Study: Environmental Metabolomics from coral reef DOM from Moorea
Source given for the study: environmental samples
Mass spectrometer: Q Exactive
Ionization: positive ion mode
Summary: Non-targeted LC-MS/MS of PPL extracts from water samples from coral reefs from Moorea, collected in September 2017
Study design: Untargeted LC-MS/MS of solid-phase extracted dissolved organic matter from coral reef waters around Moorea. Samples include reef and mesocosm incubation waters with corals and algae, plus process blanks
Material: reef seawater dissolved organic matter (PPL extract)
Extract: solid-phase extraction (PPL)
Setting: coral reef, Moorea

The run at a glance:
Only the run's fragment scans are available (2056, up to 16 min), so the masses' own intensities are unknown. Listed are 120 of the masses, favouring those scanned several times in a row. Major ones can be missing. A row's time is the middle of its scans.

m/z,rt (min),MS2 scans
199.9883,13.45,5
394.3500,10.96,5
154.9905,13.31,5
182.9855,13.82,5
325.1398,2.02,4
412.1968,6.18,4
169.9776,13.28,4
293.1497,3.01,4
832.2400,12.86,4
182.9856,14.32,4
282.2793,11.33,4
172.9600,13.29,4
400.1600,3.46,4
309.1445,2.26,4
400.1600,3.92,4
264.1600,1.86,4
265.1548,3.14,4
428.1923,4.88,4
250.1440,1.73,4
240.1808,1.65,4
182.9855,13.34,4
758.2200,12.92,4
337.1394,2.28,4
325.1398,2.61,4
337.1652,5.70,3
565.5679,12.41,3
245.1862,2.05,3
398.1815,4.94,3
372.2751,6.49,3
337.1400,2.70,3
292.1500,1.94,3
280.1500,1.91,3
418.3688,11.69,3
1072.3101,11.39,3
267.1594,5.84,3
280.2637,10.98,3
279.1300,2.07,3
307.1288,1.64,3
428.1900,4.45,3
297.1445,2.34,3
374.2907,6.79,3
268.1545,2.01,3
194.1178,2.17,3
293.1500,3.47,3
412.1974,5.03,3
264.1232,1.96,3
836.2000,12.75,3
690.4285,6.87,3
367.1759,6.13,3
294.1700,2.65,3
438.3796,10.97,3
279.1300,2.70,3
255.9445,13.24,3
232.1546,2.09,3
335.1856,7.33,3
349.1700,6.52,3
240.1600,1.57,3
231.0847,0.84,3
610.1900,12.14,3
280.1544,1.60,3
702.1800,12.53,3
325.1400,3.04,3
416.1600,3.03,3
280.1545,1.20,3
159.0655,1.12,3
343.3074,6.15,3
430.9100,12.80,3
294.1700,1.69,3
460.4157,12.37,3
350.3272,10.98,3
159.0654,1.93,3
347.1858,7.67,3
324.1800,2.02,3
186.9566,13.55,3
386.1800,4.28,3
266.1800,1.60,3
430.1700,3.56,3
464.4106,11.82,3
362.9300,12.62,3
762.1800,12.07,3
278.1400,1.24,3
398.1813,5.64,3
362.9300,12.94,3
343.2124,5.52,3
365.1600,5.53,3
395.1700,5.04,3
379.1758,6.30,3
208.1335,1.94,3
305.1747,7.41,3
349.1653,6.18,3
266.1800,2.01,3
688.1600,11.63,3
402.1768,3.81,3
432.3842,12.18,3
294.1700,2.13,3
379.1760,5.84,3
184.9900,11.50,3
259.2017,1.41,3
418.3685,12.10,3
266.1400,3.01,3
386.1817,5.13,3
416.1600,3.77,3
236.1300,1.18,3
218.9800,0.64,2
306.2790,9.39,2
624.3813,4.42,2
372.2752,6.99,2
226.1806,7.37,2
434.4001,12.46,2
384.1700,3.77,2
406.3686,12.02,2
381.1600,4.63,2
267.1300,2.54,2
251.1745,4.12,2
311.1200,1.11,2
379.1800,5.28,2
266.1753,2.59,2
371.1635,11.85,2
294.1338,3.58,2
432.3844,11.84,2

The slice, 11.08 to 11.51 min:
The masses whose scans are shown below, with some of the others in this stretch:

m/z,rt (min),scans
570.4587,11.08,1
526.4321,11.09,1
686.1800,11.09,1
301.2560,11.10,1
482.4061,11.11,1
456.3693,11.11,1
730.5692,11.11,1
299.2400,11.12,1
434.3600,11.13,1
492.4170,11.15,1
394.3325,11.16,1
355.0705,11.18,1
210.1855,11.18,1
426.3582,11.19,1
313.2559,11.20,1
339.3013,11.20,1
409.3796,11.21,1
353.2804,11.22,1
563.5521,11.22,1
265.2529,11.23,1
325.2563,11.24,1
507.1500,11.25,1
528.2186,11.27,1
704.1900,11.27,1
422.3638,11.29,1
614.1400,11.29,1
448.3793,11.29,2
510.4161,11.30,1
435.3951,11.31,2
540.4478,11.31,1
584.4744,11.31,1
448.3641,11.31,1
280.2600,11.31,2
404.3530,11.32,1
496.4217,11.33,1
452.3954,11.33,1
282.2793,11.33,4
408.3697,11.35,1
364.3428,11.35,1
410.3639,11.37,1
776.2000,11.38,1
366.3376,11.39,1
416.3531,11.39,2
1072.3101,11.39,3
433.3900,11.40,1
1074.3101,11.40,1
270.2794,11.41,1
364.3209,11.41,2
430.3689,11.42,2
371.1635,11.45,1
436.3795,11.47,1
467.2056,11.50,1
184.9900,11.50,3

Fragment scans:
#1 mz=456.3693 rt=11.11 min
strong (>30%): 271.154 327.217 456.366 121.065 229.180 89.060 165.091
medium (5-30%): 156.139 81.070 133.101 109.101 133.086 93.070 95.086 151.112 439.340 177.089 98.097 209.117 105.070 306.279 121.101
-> Composition C26H50NO5+; not identified further.
Peaks: 456.366: precursor | 327.217: C18H31O5+ | 306.279: C20H36NO+ | 271.154: C14H23O5+ | 229.180: C13H25O3+ | 209.117: C12H17O3+ | 165.091: C10H13O2+ | 156.139: C9H18NO+ | 151.112: C10H15O+ | 133.101: C10H13+ | 121.101: C9H13+ | 121.065: C8H9O+ | 109.101: C8H13+ | 105.070: C8H9+ | 98.097: C6H12N+ | 95.086: C7H11+ | 93.070: C7H9+ | 81.070: C6H9+

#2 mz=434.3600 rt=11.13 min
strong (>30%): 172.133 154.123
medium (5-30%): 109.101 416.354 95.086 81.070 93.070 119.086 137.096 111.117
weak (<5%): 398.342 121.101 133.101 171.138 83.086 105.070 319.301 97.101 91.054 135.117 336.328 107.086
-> Low-mass fragments fit 172.133 C9H18NO2+, 154.123 C9H16NO+, 137.096 C9H13O+, 119.086 C9H11+, 111.117 C8H15+, 109.101 C8H13+, 95.086 C7H11+, 93.070 C7H9+, 81.070 C6H9+. Tentative formulas, best first: C22H48N3O5+ 0.12.

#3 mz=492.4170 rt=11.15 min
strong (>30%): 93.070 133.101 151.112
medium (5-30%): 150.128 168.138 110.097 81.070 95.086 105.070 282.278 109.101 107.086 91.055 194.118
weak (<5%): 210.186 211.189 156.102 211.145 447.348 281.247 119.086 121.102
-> C29H54N3O3+ fits the precursor's mass; [M+H]+ of C29H53N3O3. Structure not assigned.
Peaks: 210.186: C13H24NO+ | 194.118: C11H16NO2+ | 168.138: C10H18NO+ | 151.112: C10H15O+ | 150.128: C10H16N+ | 133.101: C10H13+ | 110.097: C7H12N+ | 109.101: C8H13+ | 107.086: C8H11+ | 105.070: C8H9+ | 95.086: C7H11+ | 93.070: C7H9+ | 91.055: C7H7+ | 81.070: C6H9+

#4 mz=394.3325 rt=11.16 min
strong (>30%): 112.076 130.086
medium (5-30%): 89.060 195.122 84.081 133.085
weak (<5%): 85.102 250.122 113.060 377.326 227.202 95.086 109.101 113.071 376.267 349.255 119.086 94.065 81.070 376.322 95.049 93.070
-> Ion C24H44NO3+, likely [M+H]+ of C24H43NO3; structure open.
Peaks: 227.202: C14H27O2+ | 130.086: C6H12NO2+ | 113.060: C6H9O2+ | 112.076: C6H10NO+ | 85.102: C6H13+ | 84.081: C5H10N+

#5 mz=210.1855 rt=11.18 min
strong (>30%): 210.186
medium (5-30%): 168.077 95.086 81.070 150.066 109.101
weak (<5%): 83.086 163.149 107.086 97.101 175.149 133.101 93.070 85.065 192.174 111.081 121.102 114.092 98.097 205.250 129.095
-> Composition C13H24NO+; not identified further.
Peaks: 210.186: precursor | 192.174: C13H22N+ (loss of H2O) | 175.149: C13H19+ (loss of H2O + NH3) | 163.149: C12H19+ (loss of CH5NO) | 133.101: C10H13+ | 121.102: C9H13+ (loss of C4H11NO) | 114.092: C6H12NO+ (loss of C7H12) | 111.081: C7H11O+ (loss of C6H13N) | 109.101: C8H13+ | 107.086: C8H11+ | 97.101: C7H13+ | 95.086: C7H11+ | 93.070: C7H9+ | 85.065: C5H9O+ | 83.086: C6H11+ | 81.070: C6H9+

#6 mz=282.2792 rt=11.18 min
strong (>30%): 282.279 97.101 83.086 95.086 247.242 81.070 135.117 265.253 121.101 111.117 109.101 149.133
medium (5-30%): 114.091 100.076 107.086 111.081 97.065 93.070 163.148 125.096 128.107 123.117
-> Composition C18H36NO+; not identified further. Likely class: Fatty Acyls.
Peaks: 282.279: precursor | 265.253: C18H33O+ (loss of NH3) | 247.242: C18H31+ (loss of H2O + NH3) | 149.133: C11H17+ | 135.117: C10H15+ | 128.107: C7H14NO+ | 125.096: C8H13O+ | 123.117: C9H15+ | 121.101: C9H13+ | 114.091: C6H12NO+ | 111.117: C8H15+ | 111.081: C7H11O+ | 109.101: C8H13+ | 107.086: C8H11+ | 100.076: C5H10NO+ | 97.101: C7H13+ | 97.065: C6H9O+ | 95.086: C7H11+ | 93.070: C7H9+ | 83.086: C6H11+ | 81.070: C6H9+

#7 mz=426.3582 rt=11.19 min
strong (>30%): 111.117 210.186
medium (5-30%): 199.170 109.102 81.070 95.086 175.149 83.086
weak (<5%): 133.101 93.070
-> Best ion formula, uncertain: C25H48NO4+.
Peaks: 210.186: C13H24NO+ | 199.170: C12H23O2+ | 175.149: C13H19+ | 133.101: C10H13+ | 111.117: C8H15+ | 109.102: C8H13+ | 95.086: C7H11+ | 83.086: C6H11+ | 81.070: C6H9+

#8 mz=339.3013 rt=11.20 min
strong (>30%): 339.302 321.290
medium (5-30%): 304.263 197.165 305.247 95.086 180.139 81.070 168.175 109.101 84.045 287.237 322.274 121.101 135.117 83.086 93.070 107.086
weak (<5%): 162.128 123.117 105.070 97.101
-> Composition C20H39N2O2+; not identified further.
Peaks: 339.302: precursor | 322.274: C20H36NO2+ (loss of NH3) | 321.290: C20H37N2O+ (loss of H2O) | 304.263: C20H34NO+ (loss of H2O + NH3) | 197.165: C11H21N2O+ | 180.139: C11H18NO+ | 168.175: C11H22N+ | 162.128: C11H16N+ | 135.117: C10H15+ | 123.117: C9H15+ | 121.101: C9H13+ | 109.101: C8H13+ | 107.086: C8H11+ | 105.070: C8H9+ | 97.101: C7H13+ | 95.086: C7H11+ | 93.070: C7H9+ | 84.045: C4H6NO+ | 83.086: C6H11+ | 81.070: C6H9+

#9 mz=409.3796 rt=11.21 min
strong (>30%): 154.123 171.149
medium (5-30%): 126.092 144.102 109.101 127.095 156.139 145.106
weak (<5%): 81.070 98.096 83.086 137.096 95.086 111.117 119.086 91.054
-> Ion C25H49N2O2+, likely [M+H]+ of C25H48N2O2; structure open. A better scan would help confirm this.
Peaks: 171.149: C9H19N2O+ | 156.139: C9H18NO+ | 154.123: C9H16NO+ | 144.102: C7H14NO2+ | 126.092: C7H12NO+ | 109.101: C8H13+ | 98.096: C6H12N+ | 83.086: C6H11+ | 81.070: C6H9+

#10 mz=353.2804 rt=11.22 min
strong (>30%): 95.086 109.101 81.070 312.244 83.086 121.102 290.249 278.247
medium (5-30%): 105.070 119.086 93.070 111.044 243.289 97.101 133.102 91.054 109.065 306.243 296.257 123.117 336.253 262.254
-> Best ion formula, uncertain: C20H37N2O3+.
Peaks: 336.253: C20H34NO3+ (loss of NH3) | 306.243: C19H32NO2+ (loss of CH5NO) | 290.249: C19H32NO+ (loss of CH5NO2) | 262.254: C18H32N+ (loss of C2H5NO3) | 133.102: C10H13+ | 123.117: C9H15+ | 121.102: C9H13+ | 119.086: C9H11+ | 111.044: C6H7O2+ | 109.101: C8H13+ | 109.065: C7H9O+ | 105.070: C8H9+ | 97.101: C7H13+ | 95.086: C7H11+ | 93.070: C7H9+ | 91.054: C7H7+ | 83.086: C6H11+ | 81.070: C6H9+

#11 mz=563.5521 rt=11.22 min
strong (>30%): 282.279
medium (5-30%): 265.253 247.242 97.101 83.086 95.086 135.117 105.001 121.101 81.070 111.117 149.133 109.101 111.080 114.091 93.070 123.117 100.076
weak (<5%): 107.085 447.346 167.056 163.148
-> Composition C36H71N2O2+; not identified further.
Peaks: 282.279: C18H36NO+ | 265.253: C18H33O+ | 247.242: C18H31+ | 149.133: C11H17+ | 135.117: C10H15+ | 123.117: C9H15+ | 121.101: C9H13+ | 114.091: C6H12NO+ | 111.117: C8H15+ | 111.080: C7H11O+ | 109.101: C8H13+ | 107.085: C8H11+ | 100.076: C5H10NO+ | 97.101: C7H13+ | 95.086: C7H11+ | 93.070: C7H9+ | 83.086: C6H11+ | 81.070: C6H9+

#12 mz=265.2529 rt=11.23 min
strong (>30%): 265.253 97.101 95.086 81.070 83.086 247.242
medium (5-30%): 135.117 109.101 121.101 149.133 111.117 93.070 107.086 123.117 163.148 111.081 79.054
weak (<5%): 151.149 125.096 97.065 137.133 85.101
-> Composition C18H33O+; not identified further.
Peaks: 265.253: precursor | 247.242: C18H31+ (loss of H2O) | 163.148: C12H19+ | 151.149: C11H19+ | 149.133: C11H17+ | 137.133: C10H17+ | 135.117: C10H15+ | 125.096: C8H13O+ | 123.117: C9H15+ | 121.101: C9H13+ | 111.117: C8H15+ | 111.081: C7H11O+ | 109.101: C8H13+ | 107.086: C8H11+ | 97.101: C7H13+ | 97.065: C6H9O+ | 95.086: C7H11+ | 93.070: C7H9+ | 85.101: C6H13+ | 83.086: C6H11+ | 81.070: C6H9+ | 79.054: C6H7+

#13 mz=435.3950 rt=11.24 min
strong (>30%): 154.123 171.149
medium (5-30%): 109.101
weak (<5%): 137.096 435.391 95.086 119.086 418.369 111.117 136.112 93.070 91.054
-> Composition C27H51N2O2+; not identified further.
Peaks: 435.391: precursor | 171.149: C9H19N2O+ | 154.123: C9H16NO+ | 109.101: C8H13+

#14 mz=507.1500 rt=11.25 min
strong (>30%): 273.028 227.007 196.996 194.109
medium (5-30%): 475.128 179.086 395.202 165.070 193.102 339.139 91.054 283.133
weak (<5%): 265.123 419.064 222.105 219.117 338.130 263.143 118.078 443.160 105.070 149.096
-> Low-mass fragments fit 165.070 C13H9+, 91.054 C7H7+.

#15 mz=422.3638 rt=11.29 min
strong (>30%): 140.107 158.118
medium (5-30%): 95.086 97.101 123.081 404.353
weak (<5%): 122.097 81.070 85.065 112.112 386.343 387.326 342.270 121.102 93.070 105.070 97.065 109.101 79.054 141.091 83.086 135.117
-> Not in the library, but it fragments like FA 18:1 amide of gamma-aminobutyric acid offset by +54.0470 = +C4H6. That gives C26H47NO3 ([M+H]+). Treat the relationship as a lead only.
Peaks: 158.118: C8H16NO2+ | 141.091: C8H13O2+ | 140.107: C8H14NO+ | 135.117: C10H15+ | 121.102: C9H13+ | 109.101: C8H13+ | 105.070: C8H9+ | 97.101: C7H13+ | 97.065: C6H9O+ | 95.086: C7H11+ | 93.070: C7H9+ | 83.086: C6H11+ | 81.070: C6H9+ | 79.054: C6H7+

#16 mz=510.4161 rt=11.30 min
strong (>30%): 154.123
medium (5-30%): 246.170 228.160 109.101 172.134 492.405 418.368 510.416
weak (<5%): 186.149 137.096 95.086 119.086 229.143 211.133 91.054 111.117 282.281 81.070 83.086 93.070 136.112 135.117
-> Ion C30H56NO5+, likely [M+H]+ of C30H55NO5; structure open.
Peaks: 510.416: precursor | 492.405: C30H54NO4+ (loss of H2O) | 418.368: C27H48NO2+ (loss of C3H8O3) | 246.170: C12H24NO4+ | 228.160: C12H22NO3+ | 186.149: C10H20NO2+ | 172.134: C9H18NO2+ | 154.123: C9H16NO+ | 137.096: C9H13O+ | 109.101: C8H13+

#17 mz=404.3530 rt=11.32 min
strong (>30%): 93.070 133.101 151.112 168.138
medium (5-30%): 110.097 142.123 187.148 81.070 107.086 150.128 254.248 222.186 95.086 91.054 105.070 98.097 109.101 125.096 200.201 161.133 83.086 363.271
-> Best ion formula, uncertain: C26H46NO2+.
Peaks: 254.248: C16H32NO+ | 222.186: C14H24NO+ | 200.201: C12H26NO+ | 187.148: C14H19+ | 168.138: C10H18NO+ | 161.133: C12H17+ | 151.112: C10H15O+ | 150.128: C10H16N+ | 142.123: C8H16NO+ | 133.101: C10H13+ | 125.096: C8H13O+ | 110.097: C7H12N+ | 109.101: C8H13+ | 107.086: C8H11+ | 105.070: C8H9+ | 98.097: C6H12N+ | 95.086: C7H11+ | 93.070: C7H9+ | 91.054: C7H7+ | 83.086: C6H11+ | 81.070: C6H9+

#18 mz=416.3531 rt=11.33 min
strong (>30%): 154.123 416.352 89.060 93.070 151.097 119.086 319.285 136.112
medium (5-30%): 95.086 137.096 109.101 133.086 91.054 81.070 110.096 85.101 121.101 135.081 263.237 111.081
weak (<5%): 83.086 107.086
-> Composition C27H46NO2+; not identified further.
Peaks: 416.352: precursor | 263.237: C18H31O+ | 154.123: C9H16NO+ | 137.096: C9H13O+ | 136.112: C9H14N+ | 135.081: C9H11O+ | 121.101: C9H13+ | 119.086: C9H11+ | 111.081: C7H11O+ | 110.096: C7H12N+ | 109.101: C8H13+ | 107.086: C8H11+ | 95.086: C7H11+ | 93.070: C7H9+ | 91.054: C7H7+ | 85.101: C6H13+ | 83.086: C6H11+ | 81.070: C6H9+

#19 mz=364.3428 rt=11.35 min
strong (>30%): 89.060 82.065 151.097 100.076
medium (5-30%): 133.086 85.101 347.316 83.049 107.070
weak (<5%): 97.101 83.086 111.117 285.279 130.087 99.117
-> Composition C20H46NO4+; not identified further. Likely class: Organooxygen compounds.
Peaks: 347.316: C20H43O4+ (loss of NH3) | 151.097: C6H15O4+ | 107.070: C4H11O3+ | 85.101: C6H13+ | 83.049: C5H7O+

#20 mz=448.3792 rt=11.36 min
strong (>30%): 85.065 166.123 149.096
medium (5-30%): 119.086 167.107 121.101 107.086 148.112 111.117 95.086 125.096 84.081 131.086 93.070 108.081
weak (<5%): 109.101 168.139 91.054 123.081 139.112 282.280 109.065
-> Composition C28H50NO3+; not identified further.
Peaks: 282.280: C18H36NO+ | 168.139: C10H18NO+ | 167.107: C10H15O2+ | 166.123: C10H16NO+ | 149.096: C10H13O+ | 148.112: C10H14N+ | 139.112: C9H15O+ | 131.086: C10H11+ | 125.096: C8H13O+ | 123.081: C8H11O+ | 121.101: C9H13+ | 119.086: C9H11+ | 111.117: C8H15+ | 109.101: C8H13+ | 108.081: C7H10N+ | 107.086: C8H11+ | 95.086: C7H11+ | 93.070: C7H9+ | 91.054: C7H7+ | 85.065: C5H9O+ | 84.081: C5H10N+

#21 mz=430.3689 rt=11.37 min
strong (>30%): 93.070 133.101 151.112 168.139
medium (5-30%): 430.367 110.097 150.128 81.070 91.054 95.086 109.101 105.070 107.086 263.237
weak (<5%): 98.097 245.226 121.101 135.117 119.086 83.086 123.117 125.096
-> Composition C28H48NO2+; not identified further.
Peaks: 430.367: precursor | 263.237: C18H31O+ | 168.139: C10H18NO+ | 151.112: C10H15O+ | 150.128: C10H16N+ | 133.101: C10H13+ | 110.097: C7H12N+ | 109.101: C8H13+ | 107.086: C8H11+ | 105.070: C8H9+ | 98.097: C6H12N+ | 95.086: C7H11+ | 93.070: C7H9+ | 91.054: C7H7+ | 81.070: C6H9+

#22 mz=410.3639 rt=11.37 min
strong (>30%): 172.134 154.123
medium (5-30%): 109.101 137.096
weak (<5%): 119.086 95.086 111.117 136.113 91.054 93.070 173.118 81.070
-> Ion C25H48NO3+, likely [M+H]+ of C25H47NO3; structure open.
Peaks: 172.134: C9H18NO2+ | 154.123: C9H16NO+ | 137.096: C9H13O+ | 109.101: C8H13+
Candidates for C25H47NO3 [M+H]+, with the chance of each: CCCCCCCCCCCCCCCC(=O)NCC1(CC(=O)O)CCCCC1 (in silico) (15%) | 2-(hexadecanoylamino)-6-methyl-5-methylideneheptanoic acid, C=C(CCC(NC(=O)CCCCCCCCCCCCCCC)C(=O)O)C(C)C (5%) | something else (80%)

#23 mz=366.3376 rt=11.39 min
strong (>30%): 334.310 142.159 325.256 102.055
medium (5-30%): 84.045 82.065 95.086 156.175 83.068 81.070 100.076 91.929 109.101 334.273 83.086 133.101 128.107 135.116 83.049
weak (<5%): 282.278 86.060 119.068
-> Composition C23H44NO2+; not identified further. A better scan would help confirm this.
Peaks: 334.310: C22H40NO+ (loss of CH4O) | 156.175: C10H22N+ | 142.159: C9H20N+ | 135.116: C10H15+ | 133.101: C10H13+ | 128.107: C7H14NO+ | 109.101: C8H13+ | 102.055: C4H8NO2+ | 100.076: C5H10NO+ | 95.086: C7H11+ | 86.060: C4H8NO+ | 84.045: C4H6NO+ | 83.086: C6H11+ | 83.049: C5H7O+ | 82.065: C5H8N+ | 81.070: C6H9+

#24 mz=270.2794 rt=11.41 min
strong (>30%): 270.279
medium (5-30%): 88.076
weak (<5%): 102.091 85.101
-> Ion C17H36NO+, likely [M+H]+ of C17H35NO; structure open.
Peaks: 270.279: precursor | 102.091: C5H12NO+ | 88.076: C4H10NO+ | 85.101: C6H13+
Candidates for C17H35NO [M+H]+, with the chance of each: Capsi-amide, CC(=O)NCCCCCCCCCCCCC(C)C (40%) | 4-(10-methyldodecyl)morpholine, CCC(C)CCCCCCCCCN1CCOCC1 (17%) | Heptadecanamide, CCCCCCCCCCCCCCCCC(N)=O (8%) | N-pentadecylacetamide, CCCCCCCCCCCCCCCNC(C)=O (7%) | 4-tridecylmorpholine, CCCCCCCCCCCCCN1CCOCC1 (6%) | something else (22%)

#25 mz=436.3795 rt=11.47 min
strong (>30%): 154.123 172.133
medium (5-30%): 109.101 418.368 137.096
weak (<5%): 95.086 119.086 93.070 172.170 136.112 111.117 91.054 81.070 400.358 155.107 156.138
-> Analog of FA 18:1 amide of gamma-aminobutyric acid; mass difference +68.0626, +C5H8. Formula C27H49NO3, [M+H]+. The formula is firmer than the structure.
Peaks: 172.133: C9H18NO2+ | 155.107: C9H15O2+ | 154.123: C9H16NO+ | 137.096: C9H13O+ | 109.101: C8H13+ | 95.086: C7H11+ | 93.070: C7H9+ | 81.070: C6H9+

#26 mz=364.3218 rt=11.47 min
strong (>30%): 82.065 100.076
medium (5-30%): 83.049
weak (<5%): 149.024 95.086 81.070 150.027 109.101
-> Composition C23H42NO2+; not identified further.
Peaks: 100.076: C5H10NO+ | 83.049: C5H7O+ | 82.065: C5H8N+

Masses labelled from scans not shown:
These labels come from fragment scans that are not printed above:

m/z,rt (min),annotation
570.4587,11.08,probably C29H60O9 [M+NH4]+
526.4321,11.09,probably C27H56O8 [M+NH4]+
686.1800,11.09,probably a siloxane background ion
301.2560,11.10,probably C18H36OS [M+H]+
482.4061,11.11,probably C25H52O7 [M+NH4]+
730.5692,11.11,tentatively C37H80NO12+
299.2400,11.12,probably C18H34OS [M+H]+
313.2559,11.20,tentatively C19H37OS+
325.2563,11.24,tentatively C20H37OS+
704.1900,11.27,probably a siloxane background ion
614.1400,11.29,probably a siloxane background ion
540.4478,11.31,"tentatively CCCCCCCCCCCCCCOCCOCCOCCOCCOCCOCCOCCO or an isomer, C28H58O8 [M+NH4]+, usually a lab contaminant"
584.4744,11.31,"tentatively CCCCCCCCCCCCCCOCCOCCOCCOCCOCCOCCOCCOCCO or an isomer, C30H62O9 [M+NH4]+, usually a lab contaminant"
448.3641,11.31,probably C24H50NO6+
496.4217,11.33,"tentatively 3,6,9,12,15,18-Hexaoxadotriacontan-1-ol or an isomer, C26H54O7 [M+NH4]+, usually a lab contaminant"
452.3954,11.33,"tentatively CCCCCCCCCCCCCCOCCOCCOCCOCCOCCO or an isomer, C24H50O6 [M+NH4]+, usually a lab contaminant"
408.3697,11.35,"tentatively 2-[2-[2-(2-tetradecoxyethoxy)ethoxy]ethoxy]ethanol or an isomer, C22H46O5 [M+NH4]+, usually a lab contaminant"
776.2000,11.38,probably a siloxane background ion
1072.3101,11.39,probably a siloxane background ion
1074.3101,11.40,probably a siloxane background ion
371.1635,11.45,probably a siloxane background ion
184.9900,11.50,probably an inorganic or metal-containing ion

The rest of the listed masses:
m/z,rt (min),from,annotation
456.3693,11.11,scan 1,C26H50NO5+
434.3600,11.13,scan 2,no label
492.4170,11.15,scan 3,probably C29H53N3O3 [M+H]+
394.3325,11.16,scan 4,probably C24H43NO3 [M+H]+
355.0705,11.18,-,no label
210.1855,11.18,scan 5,C13H24NO+
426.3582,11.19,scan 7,tentatively C25H48NO4+
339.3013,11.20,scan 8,C20H39N2O2+
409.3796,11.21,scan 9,probably C25H48N2O2 [M+H]+
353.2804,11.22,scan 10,tentatively C20H37N2O3+
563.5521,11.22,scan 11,C36H71N2O2+
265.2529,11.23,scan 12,C18H33O+
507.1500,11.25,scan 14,no label
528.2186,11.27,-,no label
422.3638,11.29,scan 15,probably C26H47NO3 [M+H]+
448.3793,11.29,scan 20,C28H50NO3+
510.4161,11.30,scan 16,probably C30H55NO5 [M+H]+
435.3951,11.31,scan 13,C27H51N2O2+
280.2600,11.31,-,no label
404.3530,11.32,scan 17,tentatively C26H46NO2+
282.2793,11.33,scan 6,C18H36NO+
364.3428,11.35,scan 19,"C20H46NO4+, in a PEG-type series, so probably a contaminant"
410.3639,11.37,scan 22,probably C25H47NO3 [M+H]+
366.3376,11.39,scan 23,probably C23H44NO2+
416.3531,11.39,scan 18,C27H46NO2+
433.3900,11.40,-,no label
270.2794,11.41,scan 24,probably C17H35NO [M+H]+
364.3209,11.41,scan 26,C23H42NO2+
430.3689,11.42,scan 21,C28H48NO2+
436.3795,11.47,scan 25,probably C27H49NO3 [M+H]+
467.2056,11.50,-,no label